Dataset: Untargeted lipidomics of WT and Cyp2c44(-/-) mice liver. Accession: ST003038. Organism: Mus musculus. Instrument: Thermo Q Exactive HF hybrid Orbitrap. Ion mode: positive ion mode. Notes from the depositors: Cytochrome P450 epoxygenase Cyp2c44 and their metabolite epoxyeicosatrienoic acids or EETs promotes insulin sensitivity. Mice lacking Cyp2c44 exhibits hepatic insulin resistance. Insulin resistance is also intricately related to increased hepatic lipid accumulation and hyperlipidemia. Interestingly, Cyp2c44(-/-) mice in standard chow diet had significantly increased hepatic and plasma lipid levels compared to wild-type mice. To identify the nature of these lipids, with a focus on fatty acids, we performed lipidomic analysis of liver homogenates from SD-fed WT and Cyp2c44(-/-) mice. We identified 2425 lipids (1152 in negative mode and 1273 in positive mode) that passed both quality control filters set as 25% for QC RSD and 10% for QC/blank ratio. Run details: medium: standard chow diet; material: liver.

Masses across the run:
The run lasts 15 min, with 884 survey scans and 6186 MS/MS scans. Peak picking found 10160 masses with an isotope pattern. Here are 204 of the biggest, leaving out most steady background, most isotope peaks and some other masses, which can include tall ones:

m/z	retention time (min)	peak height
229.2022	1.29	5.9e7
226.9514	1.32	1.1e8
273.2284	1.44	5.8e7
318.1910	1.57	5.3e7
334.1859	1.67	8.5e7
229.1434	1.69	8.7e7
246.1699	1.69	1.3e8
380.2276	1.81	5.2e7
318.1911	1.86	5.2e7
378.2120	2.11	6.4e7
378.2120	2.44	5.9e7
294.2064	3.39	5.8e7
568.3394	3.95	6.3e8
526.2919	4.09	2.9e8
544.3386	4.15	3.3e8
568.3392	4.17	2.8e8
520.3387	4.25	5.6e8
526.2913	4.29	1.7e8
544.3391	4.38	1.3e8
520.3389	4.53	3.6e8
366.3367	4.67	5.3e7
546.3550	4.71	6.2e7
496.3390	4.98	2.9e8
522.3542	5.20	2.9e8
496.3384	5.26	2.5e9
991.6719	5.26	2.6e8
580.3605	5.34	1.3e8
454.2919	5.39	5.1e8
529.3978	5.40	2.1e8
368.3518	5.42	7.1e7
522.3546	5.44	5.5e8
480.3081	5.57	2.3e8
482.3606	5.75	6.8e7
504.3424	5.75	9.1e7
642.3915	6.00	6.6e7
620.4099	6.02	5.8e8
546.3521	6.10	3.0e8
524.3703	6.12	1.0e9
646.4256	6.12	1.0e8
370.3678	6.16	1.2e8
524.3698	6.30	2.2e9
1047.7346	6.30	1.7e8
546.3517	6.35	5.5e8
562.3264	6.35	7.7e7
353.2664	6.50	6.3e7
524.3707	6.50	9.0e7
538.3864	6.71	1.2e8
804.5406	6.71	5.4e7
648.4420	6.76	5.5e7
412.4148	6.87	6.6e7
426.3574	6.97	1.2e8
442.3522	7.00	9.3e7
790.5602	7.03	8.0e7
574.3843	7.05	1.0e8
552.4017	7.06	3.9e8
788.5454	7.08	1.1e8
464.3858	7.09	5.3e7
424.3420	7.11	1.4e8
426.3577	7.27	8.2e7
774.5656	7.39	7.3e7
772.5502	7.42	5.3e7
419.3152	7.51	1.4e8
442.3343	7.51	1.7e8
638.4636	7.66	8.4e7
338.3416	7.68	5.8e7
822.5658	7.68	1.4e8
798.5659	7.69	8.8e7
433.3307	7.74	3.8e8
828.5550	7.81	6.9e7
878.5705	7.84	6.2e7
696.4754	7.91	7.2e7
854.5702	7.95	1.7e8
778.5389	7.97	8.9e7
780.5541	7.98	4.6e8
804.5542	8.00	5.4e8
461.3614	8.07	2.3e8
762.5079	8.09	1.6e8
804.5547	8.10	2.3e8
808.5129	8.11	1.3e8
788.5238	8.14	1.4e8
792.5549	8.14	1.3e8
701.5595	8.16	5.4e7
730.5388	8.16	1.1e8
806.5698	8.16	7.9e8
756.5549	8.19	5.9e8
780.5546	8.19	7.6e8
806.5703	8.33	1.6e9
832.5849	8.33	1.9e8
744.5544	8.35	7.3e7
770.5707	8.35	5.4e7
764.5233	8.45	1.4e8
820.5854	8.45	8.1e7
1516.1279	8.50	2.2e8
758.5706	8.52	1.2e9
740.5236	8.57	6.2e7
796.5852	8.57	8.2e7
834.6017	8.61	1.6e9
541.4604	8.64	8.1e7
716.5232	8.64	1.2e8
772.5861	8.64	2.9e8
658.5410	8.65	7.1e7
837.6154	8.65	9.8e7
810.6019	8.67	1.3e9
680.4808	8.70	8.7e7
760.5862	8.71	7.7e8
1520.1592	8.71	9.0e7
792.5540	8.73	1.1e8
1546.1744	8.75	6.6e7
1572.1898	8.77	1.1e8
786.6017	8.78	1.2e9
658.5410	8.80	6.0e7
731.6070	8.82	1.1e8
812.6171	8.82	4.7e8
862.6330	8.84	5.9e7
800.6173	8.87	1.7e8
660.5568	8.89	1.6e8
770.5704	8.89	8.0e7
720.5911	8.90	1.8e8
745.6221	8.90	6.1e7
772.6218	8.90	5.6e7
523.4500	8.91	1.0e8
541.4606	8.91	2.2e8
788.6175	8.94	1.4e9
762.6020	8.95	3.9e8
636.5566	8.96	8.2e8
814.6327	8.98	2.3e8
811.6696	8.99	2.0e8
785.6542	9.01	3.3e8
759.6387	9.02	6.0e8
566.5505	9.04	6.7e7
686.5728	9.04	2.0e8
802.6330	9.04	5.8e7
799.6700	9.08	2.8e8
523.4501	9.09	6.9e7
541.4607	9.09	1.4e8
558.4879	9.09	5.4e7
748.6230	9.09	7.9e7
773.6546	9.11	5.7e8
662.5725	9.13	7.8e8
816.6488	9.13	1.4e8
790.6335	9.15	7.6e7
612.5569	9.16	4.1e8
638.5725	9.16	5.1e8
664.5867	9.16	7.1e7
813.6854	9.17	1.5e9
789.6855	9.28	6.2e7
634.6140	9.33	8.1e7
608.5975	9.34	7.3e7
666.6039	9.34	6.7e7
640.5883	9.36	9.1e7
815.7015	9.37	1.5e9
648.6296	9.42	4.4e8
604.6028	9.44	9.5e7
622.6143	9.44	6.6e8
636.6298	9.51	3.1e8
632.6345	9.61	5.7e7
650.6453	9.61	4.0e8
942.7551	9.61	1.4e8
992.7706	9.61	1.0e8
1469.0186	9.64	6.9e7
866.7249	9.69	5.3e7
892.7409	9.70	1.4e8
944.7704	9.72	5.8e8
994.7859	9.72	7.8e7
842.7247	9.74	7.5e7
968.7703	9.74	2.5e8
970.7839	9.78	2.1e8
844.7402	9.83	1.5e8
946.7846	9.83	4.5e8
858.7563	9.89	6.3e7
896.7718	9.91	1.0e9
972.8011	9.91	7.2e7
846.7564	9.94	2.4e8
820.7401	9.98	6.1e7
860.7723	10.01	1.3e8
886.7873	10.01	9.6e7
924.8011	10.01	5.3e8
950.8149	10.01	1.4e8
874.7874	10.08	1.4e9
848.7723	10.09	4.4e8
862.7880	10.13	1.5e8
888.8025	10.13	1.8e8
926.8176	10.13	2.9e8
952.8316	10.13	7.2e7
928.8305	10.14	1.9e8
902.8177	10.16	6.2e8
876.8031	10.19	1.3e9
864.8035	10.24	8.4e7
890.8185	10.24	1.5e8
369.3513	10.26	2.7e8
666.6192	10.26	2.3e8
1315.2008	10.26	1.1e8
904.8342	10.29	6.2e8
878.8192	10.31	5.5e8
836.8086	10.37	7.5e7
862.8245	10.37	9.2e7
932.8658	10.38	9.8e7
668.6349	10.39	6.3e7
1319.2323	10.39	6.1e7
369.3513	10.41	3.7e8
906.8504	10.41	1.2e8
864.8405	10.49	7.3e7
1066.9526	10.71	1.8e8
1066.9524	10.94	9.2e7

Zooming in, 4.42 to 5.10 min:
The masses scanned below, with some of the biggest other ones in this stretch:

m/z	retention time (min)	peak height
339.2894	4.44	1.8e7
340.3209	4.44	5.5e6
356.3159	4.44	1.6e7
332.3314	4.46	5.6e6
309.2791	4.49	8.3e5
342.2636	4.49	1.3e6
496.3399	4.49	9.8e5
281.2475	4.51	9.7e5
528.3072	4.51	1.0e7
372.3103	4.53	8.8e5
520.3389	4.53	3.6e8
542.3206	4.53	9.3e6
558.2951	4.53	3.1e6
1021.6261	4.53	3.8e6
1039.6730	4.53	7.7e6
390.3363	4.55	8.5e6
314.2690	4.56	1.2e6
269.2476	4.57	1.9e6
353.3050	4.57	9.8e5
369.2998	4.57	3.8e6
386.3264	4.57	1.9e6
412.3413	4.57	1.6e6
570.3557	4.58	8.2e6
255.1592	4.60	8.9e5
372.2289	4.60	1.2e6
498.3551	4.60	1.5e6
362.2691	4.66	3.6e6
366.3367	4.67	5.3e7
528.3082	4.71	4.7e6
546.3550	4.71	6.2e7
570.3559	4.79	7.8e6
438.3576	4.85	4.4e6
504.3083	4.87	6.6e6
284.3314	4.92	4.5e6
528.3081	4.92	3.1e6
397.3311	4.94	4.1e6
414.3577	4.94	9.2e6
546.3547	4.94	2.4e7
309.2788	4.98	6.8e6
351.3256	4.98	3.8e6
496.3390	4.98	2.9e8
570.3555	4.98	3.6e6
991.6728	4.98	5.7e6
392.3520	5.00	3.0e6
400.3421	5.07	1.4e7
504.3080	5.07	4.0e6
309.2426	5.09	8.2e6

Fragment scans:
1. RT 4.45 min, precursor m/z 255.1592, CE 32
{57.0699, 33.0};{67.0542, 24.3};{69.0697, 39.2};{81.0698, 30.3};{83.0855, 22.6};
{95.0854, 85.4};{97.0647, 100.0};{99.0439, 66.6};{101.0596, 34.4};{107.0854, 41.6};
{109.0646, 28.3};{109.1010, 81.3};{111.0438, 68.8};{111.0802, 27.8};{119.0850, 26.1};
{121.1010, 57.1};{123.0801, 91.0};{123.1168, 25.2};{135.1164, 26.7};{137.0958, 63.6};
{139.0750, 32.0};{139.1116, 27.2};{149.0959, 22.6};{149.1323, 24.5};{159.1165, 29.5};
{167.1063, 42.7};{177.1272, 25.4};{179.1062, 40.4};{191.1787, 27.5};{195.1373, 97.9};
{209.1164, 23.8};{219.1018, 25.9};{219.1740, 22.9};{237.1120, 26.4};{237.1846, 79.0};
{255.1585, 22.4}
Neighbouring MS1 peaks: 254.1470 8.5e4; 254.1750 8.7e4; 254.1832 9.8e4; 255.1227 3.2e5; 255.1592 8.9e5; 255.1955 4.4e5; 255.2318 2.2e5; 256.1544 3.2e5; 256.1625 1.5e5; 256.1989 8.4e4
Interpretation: Ion formula C14H23O4+; adduct and structure open.
Peak assignments: 57.0699: C4H9+; 67.0542: C5H7+; 69.0697: C5H9+; 81.0698: C6H9+; 83.0855: C6H11+; 95.0854: C7H11+; 97.0647: C6H9O+; 99.0439: C5H7O2+; 101.0596: C5H9O2+; 107.0854: C8H11+; 109.0646: C7H9O+; 109.1010: C8H13+; 111.0438: C6H7O2+; 111.0802: C7H11O+; 119.0850: C9H11+; 135.1164: C10H15+; 137.0958: C9H13O+; 139.0750: C8H11O2+; 139.1116: C9H15O+; 149.0959: C10H13O+; 149.1323: C11H17+; 159.1165: C12H15+; 167.1063: C10H15O2+; 177.1272: C12H17O+; 179.1062: C11H15O2+; 195.1373: C12H19O2+; 209.1164: C12H17O3+; 255.1585: C14H23O4+ (precursor)

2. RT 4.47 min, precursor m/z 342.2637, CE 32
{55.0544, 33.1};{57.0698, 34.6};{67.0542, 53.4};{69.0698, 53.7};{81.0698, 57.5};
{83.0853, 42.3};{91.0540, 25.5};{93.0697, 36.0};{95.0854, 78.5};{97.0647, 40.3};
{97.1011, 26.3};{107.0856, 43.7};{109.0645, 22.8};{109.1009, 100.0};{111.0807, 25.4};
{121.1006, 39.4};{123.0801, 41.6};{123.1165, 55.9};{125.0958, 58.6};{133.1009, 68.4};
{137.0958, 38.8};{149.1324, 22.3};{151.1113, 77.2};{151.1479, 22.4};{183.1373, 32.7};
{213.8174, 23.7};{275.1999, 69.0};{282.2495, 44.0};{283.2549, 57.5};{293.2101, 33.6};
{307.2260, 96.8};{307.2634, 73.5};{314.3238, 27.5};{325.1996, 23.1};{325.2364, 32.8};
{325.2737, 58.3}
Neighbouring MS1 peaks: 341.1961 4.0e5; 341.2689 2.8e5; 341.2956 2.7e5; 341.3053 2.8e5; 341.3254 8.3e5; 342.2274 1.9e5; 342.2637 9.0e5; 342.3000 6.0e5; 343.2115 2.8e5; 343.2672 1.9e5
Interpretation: C19H36NO4+; most likely C19H32O4 as [M+NH4]+. No structure assigned.
Peak assignments: 55.0544: C4H7+; 57.0698: C4H9+; 67.0542: C5H7+; 69.0698: C5H9+; 81.0698: C6H9+; 83.0853: C6H11+; 91.0540: C7H7+; 93.0697: C7H9+; 95.0854: C7H11+; 97.0647: C6H9O+; 97.1011: C7H13+; 107.0856: C8H11+; 109.0645: C7H9O+; 109.1009: C8H13+; 111.0807: C7H11O+; 125.0958: C8H13O+; 133.1009: C10H13+; 137.0958: C9H13O+; 149.1324: C11H17+; 151.1113: C10H15O+; 151.1479: C11H19+; 183.1373: C11H19O2+; 275.1999: C18H27O2+; 293.2101: C18H29O3+; 307.2260: C19H31O3+; 325.2364: C19H33O4+

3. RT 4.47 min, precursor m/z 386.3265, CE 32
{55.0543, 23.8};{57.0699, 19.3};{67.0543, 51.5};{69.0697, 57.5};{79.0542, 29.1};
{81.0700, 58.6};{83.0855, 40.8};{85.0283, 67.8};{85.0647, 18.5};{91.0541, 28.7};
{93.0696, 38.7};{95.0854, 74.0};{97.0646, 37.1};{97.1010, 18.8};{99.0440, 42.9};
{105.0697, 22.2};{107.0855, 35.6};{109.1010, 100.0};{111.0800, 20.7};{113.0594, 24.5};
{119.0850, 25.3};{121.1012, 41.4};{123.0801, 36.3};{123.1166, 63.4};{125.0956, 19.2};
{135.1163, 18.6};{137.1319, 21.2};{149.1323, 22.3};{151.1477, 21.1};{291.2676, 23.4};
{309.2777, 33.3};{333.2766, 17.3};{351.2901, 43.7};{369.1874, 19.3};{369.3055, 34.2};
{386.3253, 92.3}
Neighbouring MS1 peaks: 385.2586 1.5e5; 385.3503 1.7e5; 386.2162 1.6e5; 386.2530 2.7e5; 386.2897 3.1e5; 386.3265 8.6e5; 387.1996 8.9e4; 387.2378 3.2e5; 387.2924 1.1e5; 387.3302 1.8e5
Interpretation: Ion formula C22H44NO4+; adduct and structure open.
Peak assignments: 55.0543: C4H7+; 57.0699: C4H9+; 67.0543: C5H7+; 69.0697: C5H9+; 79.0542: C6H7+; 81.0700: C6H9+; 83.0855: C6H11+; 85.0283: C4H5O2+; 85.0647: C5H9O+; 91.0541: C7H7+; 93.0696: C7H9+; 95.0854: C7H11+; 97.0646: C6H9O+; 97.1010: C7H13+; 99.0440: C5H7O2+; 105.0697: C8H9+; 107.0855: C8H11+; 109.1010: C8H13+; 111.0800: C7H11O+; 113.0594: C6H9O2+; 119.0850: C9H11+; 125.0956: C8H13O+; 135.1163: C10H15+; 137.1319: C10H17+; 149.1323: C11H17+; 151.1477: C11H19+; 291.2676: C20H35O+; 309.2777: C20H37O2+; 333.2766: C22H37O2+; 351.2901: C22H39O3+; 386.3253: C22H44NO4+ (precursor)

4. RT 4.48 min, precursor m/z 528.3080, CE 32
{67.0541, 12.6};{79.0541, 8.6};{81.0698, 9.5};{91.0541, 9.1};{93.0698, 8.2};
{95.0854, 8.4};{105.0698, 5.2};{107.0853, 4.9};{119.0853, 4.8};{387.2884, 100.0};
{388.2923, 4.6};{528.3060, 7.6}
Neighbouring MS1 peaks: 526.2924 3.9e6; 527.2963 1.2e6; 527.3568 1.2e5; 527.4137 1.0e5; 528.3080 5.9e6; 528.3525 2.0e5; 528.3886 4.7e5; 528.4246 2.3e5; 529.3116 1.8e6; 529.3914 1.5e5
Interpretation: Fragments are those of a lysophosphatidylethanolamine. Mass fits LPE 22:5, C27H46NO7P, as [M+H]+.
Peak assignments: 67.0541: C5H7+; 79.0541: C6H7+; 81.0698: C6H9+; 91.0541: C7H7+; 93.0698: C7H9+; 95.0854: C7H11+; 105.0698: C8H9+; 107.0853: C8H11+; 119.0853: C9H11+; 387.2884: C25H39O3+; 528.3060: C27H47NO7P+ (precursor)

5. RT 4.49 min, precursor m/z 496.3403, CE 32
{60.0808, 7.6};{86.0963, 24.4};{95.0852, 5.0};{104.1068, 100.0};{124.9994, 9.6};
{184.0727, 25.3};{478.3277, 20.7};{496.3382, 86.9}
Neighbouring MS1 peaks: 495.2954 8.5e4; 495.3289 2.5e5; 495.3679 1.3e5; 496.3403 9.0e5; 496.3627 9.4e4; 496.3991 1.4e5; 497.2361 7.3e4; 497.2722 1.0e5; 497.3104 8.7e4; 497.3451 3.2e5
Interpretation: C24H51NO7P, [M]+: LPC 16:0 or an isomer (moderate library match). Class: lysophosphatidylcholine.
Peak assignments: 60.0808: C3H10N+; 86.0963: C5H12N+; 95.0852: C7H11+; 104.1068: C5H14NO+; 124.9994: C2H6O4P+; 184.0727: C5H15NO4P+; 478.3277: C24H49NO6P+; 496.3382: C24H51NO7P+ (precursor)

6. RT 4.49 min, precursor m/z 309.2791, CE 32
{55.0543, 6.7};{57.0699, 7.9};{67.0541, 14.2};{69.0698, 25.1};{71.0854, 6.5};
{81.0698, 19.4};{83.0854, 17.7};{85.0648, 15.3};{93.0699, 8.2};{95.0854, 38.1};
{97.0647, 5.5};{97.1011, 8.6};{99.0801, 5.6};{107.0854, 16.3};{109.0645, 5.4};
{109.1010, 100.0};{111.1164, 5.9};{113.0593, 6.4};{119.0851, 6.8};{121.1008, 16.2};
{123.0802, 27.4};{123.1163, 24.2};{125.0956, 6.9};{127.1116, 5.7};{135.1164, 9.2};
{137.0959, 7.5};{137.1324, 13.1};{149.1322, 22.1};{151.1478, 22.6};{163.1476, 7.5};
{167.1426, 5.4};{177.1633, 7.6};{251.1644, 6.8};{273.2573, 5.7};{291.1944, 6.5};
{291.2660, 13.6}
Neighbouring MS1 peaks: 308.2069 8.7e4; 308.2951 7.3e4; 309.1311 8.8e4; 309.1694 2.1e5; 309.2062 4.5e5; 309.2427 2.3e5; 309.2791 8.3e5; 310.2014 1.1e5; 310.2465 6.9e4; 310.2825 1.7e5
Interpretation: Ion formula C20H37O2+; adduct and structure open.
Peak assignments: 55.0543: C4H7+; 57.0699: C4H9+; 67.0541: C5H7+; 69.0698: C5H9+; 71.0854: C5H11+; 81.0698: C6H9+; 83.0854: C6H11+; 85.0648: C5H9O+; 93.0699: C7H9+; 95.0854: C7H11+; 97.0647: C6H9O+; 97.1011: C7H13+; 99.0801: C6H11O+; 107.0854: C8H11+; 109.0645: C7H9O+; 109.1010: C8H13+; 111.1164: C8H15+; 113.0593: C6H9O2+; 119.0851: C9H11+; 125.0956: C8H13O+; 127.1116: C8H15O+; 135.1164: C10H15+; 137.0959: C9H13O+; 137.1324: C10H17+; 149.1322: C11H17+; 151.1478: C11H19+; 163.1476: C12H19+; 167.1426: C11H19O+; 177.1633: C13H21+; 273.2573: C20H33+; 291.2660: C20H35O+

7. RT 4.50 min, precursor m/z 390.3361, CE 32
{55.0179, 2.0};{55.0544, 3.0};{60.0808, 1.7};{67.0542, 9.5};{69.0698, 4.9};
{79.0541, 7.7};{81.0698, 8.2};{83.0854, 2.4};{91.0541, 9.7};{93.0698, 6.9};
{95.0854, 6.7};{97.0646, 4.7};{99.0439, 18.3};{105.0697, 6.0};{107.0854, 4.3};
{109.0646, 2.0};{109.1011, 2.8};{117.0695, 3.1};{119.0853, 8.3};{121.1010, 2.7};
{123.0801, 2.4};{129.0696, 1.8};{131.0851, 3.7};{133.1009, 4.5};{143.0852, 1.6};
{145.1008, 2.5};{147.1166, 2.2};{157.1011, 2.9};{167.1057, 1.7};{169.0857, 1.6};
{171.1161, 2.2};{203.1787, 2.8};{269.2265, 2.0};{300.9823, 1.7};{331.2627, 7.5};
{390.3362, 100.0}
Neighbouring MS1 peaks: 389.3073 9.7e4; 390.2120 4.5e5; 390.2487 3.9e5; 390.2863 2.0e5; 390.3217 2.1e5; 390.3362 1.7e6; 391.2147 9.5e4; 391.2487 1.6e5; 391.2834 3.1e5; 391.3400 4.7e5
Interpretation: Likely the lipid FA 20:4 ester of choline (C25H44NO2, [M]+).
Peak assignments: 55.0179: C3H3O+; 55.0544: C4H7+; 60.0808: C3H10N+; 67.0542: C5H7+; 69.0698: C5H9+; 79.0541: C6H7+; 81.0698: C6H9+; 83.0854: C6H11+; 91.0541: C7H7+; 93.0698: C7H9+; 95.0854: C7H11+; 97.0646: C6H9O+; 99.0439: C5H7O2+; 105.0697: C8H9+; 107.0854: C8H11+; 109.0646: C7H9O+; 109.1011: C8H13+; 117.0695: C9H9+; 119.0853: C9H11+; 129.0696: C10H9+; 131.0851: C10H11+; 133.1009: C10H13+; 143.0852: C11H11+; 145.1008: C11H13+; 147.1166: C11H15+; 157.1011: C12H13+; 167.1057: C10H15O2+; 171.1161: C13H15+; 203.1787: C15H23+; 331.2627: C22H35O2+; 390.3362: C25H44NO2+ (precursor)

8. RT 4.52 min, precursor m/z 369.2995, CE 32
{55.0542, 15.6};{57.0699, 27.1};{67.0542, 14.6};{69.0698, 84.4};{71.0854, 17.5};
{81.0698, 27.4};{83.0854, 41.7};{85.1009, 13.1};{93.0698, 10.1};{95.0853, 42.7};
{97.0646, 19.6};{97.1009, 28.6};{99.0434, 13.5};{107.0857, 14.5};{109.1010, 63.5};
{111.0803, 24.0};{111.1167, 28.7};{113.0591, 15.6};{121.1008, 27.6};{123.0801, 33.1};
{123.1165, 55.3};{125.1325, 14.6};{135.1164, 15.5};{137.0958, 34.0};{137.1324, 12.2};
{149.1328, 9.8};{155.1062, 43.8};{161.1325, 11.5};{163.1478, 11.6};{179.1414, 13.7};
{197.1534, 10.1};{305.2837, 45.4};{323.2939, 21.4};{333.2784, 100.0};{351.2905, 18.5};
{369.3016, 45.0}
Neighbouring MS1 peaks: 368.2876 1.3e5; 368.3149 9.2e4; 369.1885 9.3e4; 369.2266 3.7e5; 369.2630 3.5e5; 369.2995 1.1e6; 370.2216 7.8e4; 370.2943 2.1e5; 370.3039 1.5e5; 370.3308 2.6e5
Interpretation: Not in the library, but it fragments like FA 18:2 offset by +88.0524 = +C4H8O2. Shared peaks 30, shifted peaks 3. Formula C22H40O4, [M+H]+. The formula is firmer than the structure.
Peak assignments: 57.0699: C4H9+; 67.0542: C5H7+; 69.0698: C5H9+; 71.0854: C5H11+; 81.0698: C6H9+; 83.0854: C6H11+; 85.1009: C6H13+; 93.0698: C7H9+; 95.0853: C7H11+; 97.0646: C6H9O+; 97.1009: C7H13+; 107.0857: C8H11+; 109.1010: C8H13+; 111.0803: C7H11O+; 111.1167: C8H15+; 125.1325: C9H17+; 135.1164: C10H15+; 137.0958: C9H13O+; 137.1324: C10H17+; 149.1328: C11H17+; 155.1062: C9H15O2+; 161.1325: C12H17+; 163.1478: C12H19+; 197.1534: C12H21O2+; 333.2784: C22H37O2+; 351.2905: C22H39O3+; 369.3016: C22H41O4+ (precursor)

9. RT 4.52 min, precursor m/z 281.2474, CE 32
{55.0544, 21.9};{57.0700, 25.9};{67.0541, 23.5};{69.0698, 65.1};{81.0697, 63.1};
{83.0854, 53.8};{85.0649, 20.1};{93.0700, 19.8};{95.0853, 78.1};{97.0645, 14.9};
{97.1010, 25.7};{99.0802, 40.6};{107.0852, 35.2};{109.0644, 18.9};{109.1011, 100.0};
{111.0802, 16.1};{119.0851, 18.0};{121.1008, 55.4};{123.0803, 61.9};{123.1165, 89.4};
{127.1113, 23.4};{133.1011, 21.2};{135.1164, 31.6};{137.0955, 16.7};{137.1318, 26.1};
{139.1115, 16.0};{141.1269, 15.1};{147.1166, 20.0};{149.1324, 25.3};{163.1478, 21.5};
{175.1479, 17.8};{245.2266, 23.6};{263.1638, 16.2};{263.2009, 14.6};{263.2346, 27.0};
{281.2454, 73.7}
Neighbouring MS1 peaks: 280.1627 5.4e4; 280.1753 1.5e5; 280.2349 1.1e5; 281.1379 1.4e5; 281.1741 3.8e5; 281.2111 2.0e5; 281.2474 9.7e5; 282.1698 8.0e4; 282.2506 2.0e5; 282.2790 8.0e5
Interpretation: Ion formula C18H33O2+; adduct and structure open.
Peak assignments: 55.0544: C4H7+; 57.0700: C4H9+; 67.0541: C5H7+; 69.0698: C5H9+; 81.0697: C6H9+; 83.0854: C6H11+; 85.0649: C5H9O+; 93.0700: C7H9+; 95.0853: C7H11+; 97.0645: C6H9O+; 97.1010: C7H13+; 99.0802: C6H11O+; 107.0852: C8H11+; 109.0644: C7H9O+; 109.1011: C8H13+; 111.0802: C7H11O+; 119.0851: C9H11+; 127.1113: C8H15O+; 133.1011: C10H13+; 135.1164: C10H15+; 137.0955: C9H13O+; 137.1318: C10H17+; 139.1115: C9H15O+; 141.1269: C9H17O+; 147.1166: C11H15+; 149.1324: C11H17+; 163.1478: C12H19+; 245.2266: C18H29+; 281.2454: C18H33O2+ (precursor)

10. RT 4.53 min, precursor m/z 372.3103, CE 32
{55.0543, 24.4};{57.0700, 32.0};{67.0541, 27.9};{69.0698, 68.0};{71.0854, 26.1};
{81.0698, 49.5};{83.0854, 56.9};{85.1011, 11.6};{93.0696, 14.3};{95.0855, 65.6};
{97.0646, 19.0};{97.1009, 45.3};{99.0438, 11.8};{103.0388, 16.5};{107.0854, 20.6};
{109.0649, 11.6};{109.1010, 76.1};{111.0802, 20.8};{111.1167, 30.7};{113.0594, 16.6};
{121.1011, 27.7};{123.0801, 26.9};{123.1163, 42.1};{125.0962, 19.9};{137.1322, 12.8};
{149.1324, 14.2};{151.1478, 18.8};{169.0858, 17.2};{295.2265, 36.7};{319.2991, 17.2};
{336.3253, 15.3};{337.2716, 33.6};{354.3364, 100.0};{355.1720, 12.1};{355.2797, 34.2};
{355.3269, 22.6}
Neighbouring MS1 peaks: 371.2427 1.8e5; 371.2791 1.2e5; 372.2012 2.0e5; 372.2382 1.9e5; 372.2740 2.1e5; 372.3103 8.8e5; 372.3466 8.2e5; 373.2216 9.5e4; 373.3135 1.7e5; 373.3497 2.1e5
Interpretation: C21H42NO4+; most likely C21H38O4 as [M+NH4]+. No structure assigned. The spectrum may be mixed.
Peak assignments: 55.0543: C4H7+; 57.0700: C4H9+; 67.0541: C5H7+; 69.0698: C5H9+; 71.0854: C5H11+; 81.0698: C6H9+; 83.0854: C6H11+; 85.1011: C6H13+; 93.0696: C7H9+; 95.0855: C7H11+; 97.0646: C6H9O+; 97.1009: C7H13+; 99.0438: C5H7O2+; 103.0388: C4H7O3+; 107.0854: C8H11+; 109.0649: C7H9O+; 109.1010: C8H13+; 111.0802: C7H11O+; 111.1167: C8H15+; 113.0594: C6H9O2+; 125.0962: C8H13O+; 137.1322: C10H17+; 149.1324: C11H17+; 151.1478: C11H19+; 169.0858: C9H13O3+; 295.2265: C18H31O3+; 337.2716: C21H37O3+

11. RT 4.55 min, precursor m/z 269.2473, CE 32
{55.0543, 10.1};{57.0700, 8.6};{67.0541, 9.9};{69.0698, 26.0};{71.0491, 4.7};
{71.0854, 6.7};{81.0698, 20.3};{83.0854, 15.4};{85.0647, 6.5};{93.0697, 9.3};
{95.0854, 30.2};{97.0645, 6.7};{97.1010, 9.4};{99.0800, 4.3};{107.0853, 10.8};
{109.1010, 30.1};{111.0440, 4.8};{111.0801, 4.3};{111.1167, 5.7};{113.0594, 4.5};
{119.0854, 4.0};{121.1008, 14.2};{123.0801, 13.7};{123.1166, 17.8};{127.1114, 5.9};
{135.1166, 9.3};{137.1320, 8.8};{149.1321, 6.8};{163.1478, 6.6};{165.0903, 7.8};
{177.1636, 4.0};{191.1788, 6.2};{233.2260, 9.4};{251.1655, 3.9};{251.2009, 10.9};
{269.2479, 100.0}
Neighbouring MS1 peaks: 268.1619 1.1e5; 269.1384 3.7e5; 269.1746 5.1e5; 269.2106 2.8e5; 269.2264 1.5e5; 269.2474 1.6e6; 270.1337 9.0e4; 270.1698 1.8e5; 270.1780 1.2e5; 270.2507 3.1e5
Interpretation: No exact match. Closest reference: FA 18:1 ([M+H]+ 283.2632), shifted by -14.0157 (-CH2). (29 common, 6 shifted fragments) Formula C17H32O2, [M+H]+. Reads as one CH2 fewer (demethylated form or lower homolog). The link is tentative.
Peak assignments: 55.0543: C4H7+; 57.0700: C4H9+; 67.0541: C5H7+; 69.0698: C5H9+; 71.0491: C4H7O+; 71.0854: C5H11+; 81.0698: C6H9+; 83.0854: C6H11+; 85.0647: C5H9O+; 93.0697: C7H9+; 95.0854: C7H11+; 97.0645: C6H9O+; 97.1010: C7H13+; 99.0800: C6H11O+; 107.0853: C8H11+; 109.1010: C8H13+; 111.0801: C7H11O+; 111.1167: C8H15+; 119.0854: C9H11+; 127.1114: C8H15O+; 135.1166: C10H15+; 137.1320: C10H17+; 191.1788: C14H23+; 233.2260: C17H29+; 269.2479: C17H33O2+ (precursor)

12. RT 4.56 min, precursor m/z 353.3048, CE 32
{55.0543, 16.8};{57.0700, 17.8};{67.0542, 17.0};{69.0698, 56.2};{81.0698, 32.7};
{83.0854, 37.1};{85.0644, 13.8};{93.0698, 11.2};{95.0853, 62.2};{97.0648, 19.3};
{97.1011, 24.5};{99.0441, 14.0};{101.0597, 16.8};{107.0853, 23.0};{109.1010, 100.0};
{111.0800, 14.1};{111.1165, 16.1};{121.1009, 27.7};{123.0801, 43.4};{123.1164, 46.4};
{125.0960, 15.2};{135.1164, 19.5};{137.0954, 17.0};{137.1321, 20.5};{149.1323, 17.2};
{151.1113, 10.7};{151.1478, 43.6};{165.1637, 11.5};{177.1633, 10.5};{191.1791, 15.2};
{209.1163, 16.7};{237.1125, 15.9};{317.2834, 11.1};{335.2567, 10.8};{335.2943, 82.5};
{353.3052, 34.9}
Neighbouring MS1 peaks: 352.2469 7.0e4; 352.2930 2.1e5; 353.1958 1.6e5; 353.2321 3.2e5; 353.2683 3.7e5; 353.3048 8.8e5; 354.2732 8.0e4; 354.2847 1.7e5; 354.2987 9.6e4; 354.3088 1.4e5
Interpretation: Ion formula C22H41O3+; adduct and structure open.
Peak assignments: 55.0543: C4H7+; 57.0700: C4H9+; 67.0542: C5H7+; 69.0698: C5H9+; 81.0698: C6H9+; 83.0854: C6H11+; 85.0644: C5H9O+; 93.0698: C7H9+; 95.0853: C7H11+; 97.0648: C6H9O+; 97.1011: C7H13+; 99.0441: C5H7O2+; 101.0597: C5H9O2+; 107.0853: C8H11+; 109.1010: C8H13+; 111.0800: C7H11O+; 111.1165: C8H15+; 125.0960: C8H13O+; 135.1164: C10H15+; 137.0954: C9H13O+; 137.1321: C10H17+; 149.1323: C11H17+; 151.1113: C10H15O+; 151.1478: C11H19+; 165.1637: C12H21+; 177.1633: C13H21+; 191.1791: C14H23+; 317.2834: C22H37O+; 335.2943: C22H39O2+; 353.3052: C22H41O3+ (precursor)

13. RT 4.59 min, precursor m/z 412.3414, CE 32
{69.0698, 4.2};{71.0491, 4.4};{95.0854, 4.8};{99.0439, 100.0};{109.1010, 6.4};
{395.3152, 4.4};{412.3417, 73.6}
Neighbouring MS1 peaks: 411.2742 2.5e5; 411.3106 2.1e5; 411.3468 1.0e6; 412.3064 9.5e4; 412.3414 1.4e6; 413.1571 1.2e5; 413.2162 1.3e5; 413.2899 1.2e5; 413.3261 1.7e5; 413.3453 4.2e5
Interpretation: Ion formula C24H46NO4+; adduct and structure open. Class: Fatty Acyls. This scan alone may not settle the call.
Peak assignments: 69.0698: C5H9+; 71.0491: C4H7O+; 95.0854: C7H11+; 99.0439: C5H7O2+; 109.1010: C8H13+; 395.3152: C24H43O4+; 412.3417: C24H46NO4+ (precursor)

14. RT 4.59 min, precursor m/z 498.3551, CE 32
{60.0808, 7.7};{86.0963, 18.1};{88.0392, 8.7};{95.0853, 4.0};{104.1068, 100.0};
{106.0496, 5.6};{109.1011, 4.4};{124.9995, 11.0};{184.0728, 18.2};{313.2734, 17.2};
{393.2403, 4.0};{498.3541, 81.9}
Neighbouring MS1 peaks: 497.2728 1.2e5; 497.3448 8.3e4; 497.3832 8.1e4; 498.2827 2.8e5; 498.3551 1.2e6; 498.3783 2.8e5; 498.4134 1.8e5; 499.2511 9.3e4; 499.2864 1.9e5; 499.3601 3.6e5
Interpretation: C24H53NO7P+; most likely C24H52NO7P as [M+H]+. No structure assigned. Class: Glycerophospholipids.
Peak assignments: 60.0808: C3H10N+; 86.0963: C5H12N+; 88.0392: C3H6NO2+; 95.0853: C7H11+; 104.1068: C5H14NO+; 106.0496: C3H8NO3+; 109.1011: C8H13+; 124.9995: C2H6O4P+; 184.0728: C5H15NO4P+; 313.2734: C19H37O3+; 498.3541: C24H53NO7P+ (precursor)

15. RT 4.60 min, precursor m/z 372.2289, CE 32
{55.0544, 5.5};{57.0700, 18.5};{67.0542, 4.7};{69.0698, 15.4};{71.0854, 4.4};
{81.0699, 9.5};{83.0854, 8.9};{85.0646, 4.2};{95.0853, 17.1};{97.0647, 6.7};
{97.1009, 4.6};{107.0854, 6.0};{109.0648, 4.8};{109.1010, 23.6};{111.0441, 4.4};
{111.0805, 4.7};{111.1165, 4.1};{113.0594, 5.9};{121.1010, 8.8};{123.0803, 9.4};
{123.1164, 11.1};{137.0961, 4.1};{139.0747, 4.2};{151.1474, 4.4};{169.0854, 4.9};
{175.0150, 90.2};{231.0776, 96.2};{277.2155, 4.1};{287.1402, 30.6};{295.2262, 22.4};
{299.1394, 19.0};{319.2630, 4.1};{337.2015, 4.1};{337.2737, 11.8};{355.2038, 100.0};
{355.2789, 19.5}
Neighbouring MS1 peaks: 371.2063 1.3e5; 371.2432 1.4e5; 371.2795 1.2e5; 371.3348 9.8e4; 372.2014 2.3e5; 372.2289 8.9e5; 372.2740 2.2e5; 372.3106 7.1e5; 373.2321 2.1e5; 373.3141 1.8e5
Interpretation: By mass alone: 109.1010 C8H13+, 107.0854 C8H11+, 95.0853 C7H11+, 83.0854 C6H11+, 81.0699 C6H9+, 69.0698 C5H9+, 57.0700 C4H9+, 55.0544 C4H7+. Formula candidates: C19H35NO4P+ 0.10. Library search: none. The spectrum may be mixed.

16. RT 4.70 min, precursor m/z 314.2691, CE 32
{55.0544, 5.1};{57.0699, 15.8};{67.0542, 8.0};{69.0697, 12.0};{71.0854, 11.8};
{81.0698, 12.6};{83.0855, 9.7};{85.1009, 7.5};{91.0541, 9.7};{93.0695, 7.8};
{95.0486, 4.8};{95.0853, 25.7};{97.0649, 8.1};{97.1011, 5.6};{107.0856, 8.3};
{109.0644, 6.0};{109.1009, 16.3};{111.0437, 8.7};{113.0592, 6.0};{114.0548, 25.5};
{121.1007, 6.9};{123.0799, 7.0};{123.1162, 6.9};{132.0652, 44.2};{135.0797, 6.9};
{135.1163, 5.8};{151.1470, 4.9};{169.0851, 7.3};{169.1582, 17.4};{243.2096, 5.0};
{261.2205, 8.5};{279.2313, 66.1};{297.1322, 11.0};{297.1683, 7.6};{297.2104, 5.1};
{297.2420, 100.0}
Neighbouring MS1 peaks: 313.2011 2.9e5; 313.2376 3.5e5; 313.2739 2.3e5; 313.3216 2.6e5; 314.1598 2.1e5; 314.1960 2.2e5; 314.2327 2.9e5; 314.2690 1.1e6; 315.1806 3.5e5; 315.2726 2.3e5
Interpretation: Ion formula C18H36NO3+; adduct and structure open.
Peak assignments: 55.0544: C4H7+; 57.0699: C4H9+; 67.0542: C5H7+; 69.0697: C5H9+; 71.0854: C5H11+; 81.0698: C6H9+; 83.0855: C6H11+; 85.1009: C6H13+; 91.0541: C7H7+; 93.0695: C7H9+; 95.0486: C6H7O+; 95.0853: C7H11+; 97.0649: C6H9O+; 97.1011: C7H13+; 107.0856: C8H11+; 109.0644: C7H9O+; 109.1009: C8H13+; 111.0437: C6H7O2+; 113.0592: C6H9O2+; 135.0797: C9H11O+; 135.1163: C10H15+; 151.1470: C11H19+; 169.0851: C9H13O3+; 169.1582: C11H21O+; 243.2096: C18H27+; 261.2205: C18H29O+; 279.2313: C18H31O2+; 297.2420: C18H33O3+

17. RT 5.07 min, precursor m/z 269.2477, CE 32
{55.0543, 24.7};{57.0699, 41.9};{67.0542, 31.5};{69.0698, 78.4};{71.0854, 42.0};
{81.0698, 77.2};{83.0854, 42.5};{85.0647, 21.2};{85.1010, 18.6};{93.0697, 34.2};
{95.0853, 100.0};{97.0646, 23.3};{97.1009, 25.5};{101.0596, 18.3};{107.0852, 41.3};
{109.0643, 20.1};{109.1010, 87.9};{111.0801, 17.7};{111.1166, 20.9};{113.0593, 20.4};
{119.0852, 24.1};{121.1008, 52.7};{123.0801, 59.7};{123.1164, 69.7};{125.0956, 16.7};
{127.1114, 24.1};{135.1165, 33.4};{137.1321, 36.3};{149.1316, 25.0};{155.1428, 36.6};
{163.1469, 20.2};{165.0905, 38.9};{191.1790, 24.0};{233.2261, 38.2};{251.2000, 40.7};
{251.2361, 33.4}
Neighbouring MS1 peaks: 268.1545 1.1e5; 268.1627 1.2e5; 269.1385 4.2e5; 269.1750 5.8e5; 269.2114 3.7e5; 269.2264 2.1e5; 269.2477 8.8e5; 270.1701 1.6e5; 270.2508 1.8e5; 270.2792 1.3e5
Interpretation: Ion formula C17H33O2+; adduct and structure open.
Peak assignments: 55.0543: C4H7+; 57.0699: C4H9+; 67.0542: C5H7+; 69.0698: C5H9+; 71.0854: C5H11+; 81.0698: C6H9+; 83.0854: C6H11+; 85.0647: C5H9O+; 85.1010: C6H13+; 93.0697: C7H9+; 95.0853: C7H11+; 97.0646: C6H9O+; 97.1009: C7H13+; 101.0596: C5H9O2+; 107.0852: C8H11+; 109.0643: C7H9O+; 109.1010: C8H13+; 111.0801: C7H11O+; 111.1166: C8H15+; 113.0593: C6H9O2+; 119.0852: C9H11+; 125.0956: C8H13O+; 127.1114: C8H15O+; 135.1165: C10H15+; 137.1321: C10H17+; 155.1428: C10H19O+; 191.1790: C14H23+; 233.2261: C17H29+; 251.2361: C17H31O+

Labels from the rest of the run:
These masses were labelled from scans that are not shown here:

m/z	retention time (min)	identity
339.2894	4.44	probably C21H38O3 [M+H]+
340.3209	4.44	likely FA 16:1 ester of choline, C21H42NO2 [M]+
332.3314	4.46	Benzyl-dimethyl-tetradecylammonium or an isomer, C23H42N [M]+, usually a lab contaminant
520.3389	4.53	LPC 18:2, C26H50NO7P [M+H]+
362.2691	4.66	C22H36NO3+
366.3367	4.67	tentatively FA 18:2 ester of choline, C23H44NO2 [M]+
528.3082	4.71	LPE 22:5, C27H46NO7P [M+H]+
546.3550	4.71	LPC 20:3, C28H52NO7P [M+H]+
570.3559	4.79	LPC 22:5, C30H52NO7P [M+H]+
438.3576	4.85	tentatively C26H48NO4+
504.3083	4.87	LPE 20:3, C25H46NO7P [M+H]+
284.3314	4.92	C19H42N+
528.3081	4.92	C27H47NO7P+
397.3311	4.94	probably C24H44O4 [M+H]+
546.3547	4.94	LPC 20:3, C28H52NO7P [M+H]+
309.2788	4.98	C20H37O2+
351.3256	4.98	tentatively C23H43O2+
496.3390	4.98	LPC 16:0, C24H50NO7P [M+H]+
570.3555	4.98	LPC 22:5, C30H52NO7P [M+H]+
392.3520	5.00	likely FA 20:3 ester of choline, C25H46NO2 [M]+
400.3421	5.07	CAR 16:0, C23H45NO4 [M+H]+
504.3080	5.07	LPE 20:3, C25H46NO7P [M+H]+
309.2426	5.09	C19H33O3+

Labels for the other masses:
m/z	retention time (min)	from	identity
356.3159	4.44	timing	probably [M+NH4]+ of the molecule that gives 339.2894 (C21H38O3)
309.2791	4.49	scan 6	C20H37O2+
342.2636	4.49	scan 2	probably C19H32O4 [M+NH4]+
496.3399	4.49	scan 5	tentatively LPC 16:0 or an isomer, C24H51NO7P [M]+
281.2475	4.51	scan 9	C18H33O2+
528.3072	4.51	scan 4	LPE 22:5, C27H46NO7P [M+H]+
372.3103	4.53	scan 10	probably C21H38O4 [M+NH4]+ (the spectrum may be mixed)
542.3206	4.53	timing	probably [M+Na]+ of the molecule that gives 520.3389 (LPC 18:2)
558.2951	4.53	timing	probably [M+K]+ of the molecule that gives 520.3389 (LPC 18:2)
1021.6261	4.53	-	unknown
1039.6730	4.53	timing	probably [2M+H]+ of the molecule that gives 520.3389 (LPC 18:2)
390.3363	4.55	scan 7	likely FA 20:4 ester of choline, C25H44NO2 [M]+
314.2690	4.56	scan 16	C18H36NO3+
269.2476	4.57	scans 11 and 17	probably C17H32O2 [M+H]+
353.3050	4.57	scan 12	C22H41O3+
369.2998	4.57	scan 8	probably C22H40O4 [M+H]+
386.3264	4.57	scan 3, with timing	probably [M+NH4]+ of the molecule that gives 369.2998 (C22H40O4)
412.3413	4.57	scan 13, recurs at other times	probably C24H46NO4+ (perhaps background, or a peak's tail)
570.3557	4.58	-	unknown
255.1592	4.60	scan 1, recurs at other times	C14H23O4+ (perhaps background, or a peak's tail)
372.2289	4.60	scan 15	unknown
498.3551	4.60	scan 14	probably C24H52NO7P [M+H]+
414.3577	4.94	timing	probably [M+NH4]+ of the molecule that gives 397.3311 (C24H44O4)
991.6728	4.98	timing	probably [2M+H]+ of the molecule that gives 496.3390 (LPC 16:0)

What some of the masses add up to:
- At 4.44 min, 2 masses probably come from one molecule, C21H38O3: 339.2894 [M+H]+ and 356.3159 [M+NH4]+.
- At 4.53 min, 4 masses probably come from one molecule, LPC 18:2 (C26H50NO7P): 520.3389 [M+H]+, 542.3206 [M+Na]+, 558.2951 [M+K]+ and 1039.6730 [2M+H]+.
- At 4.57 min, 2 masses probably come from one molecule, C22H40O4: 369.2998 [M+H]+ and 386.3264 [M+NH4]+.
- At 4.94 min, 2 masses probably come from one molecule, C24H44O4: 397.3311 [M+H]+ and 414.3577 [M+NH4]+.
- At 4.98 min, 2 masses probably come from one molecule, LPC 16:0 (C24H50NO7P): 496.3390 [M+H]+ and 991.6728 [2M+H]+.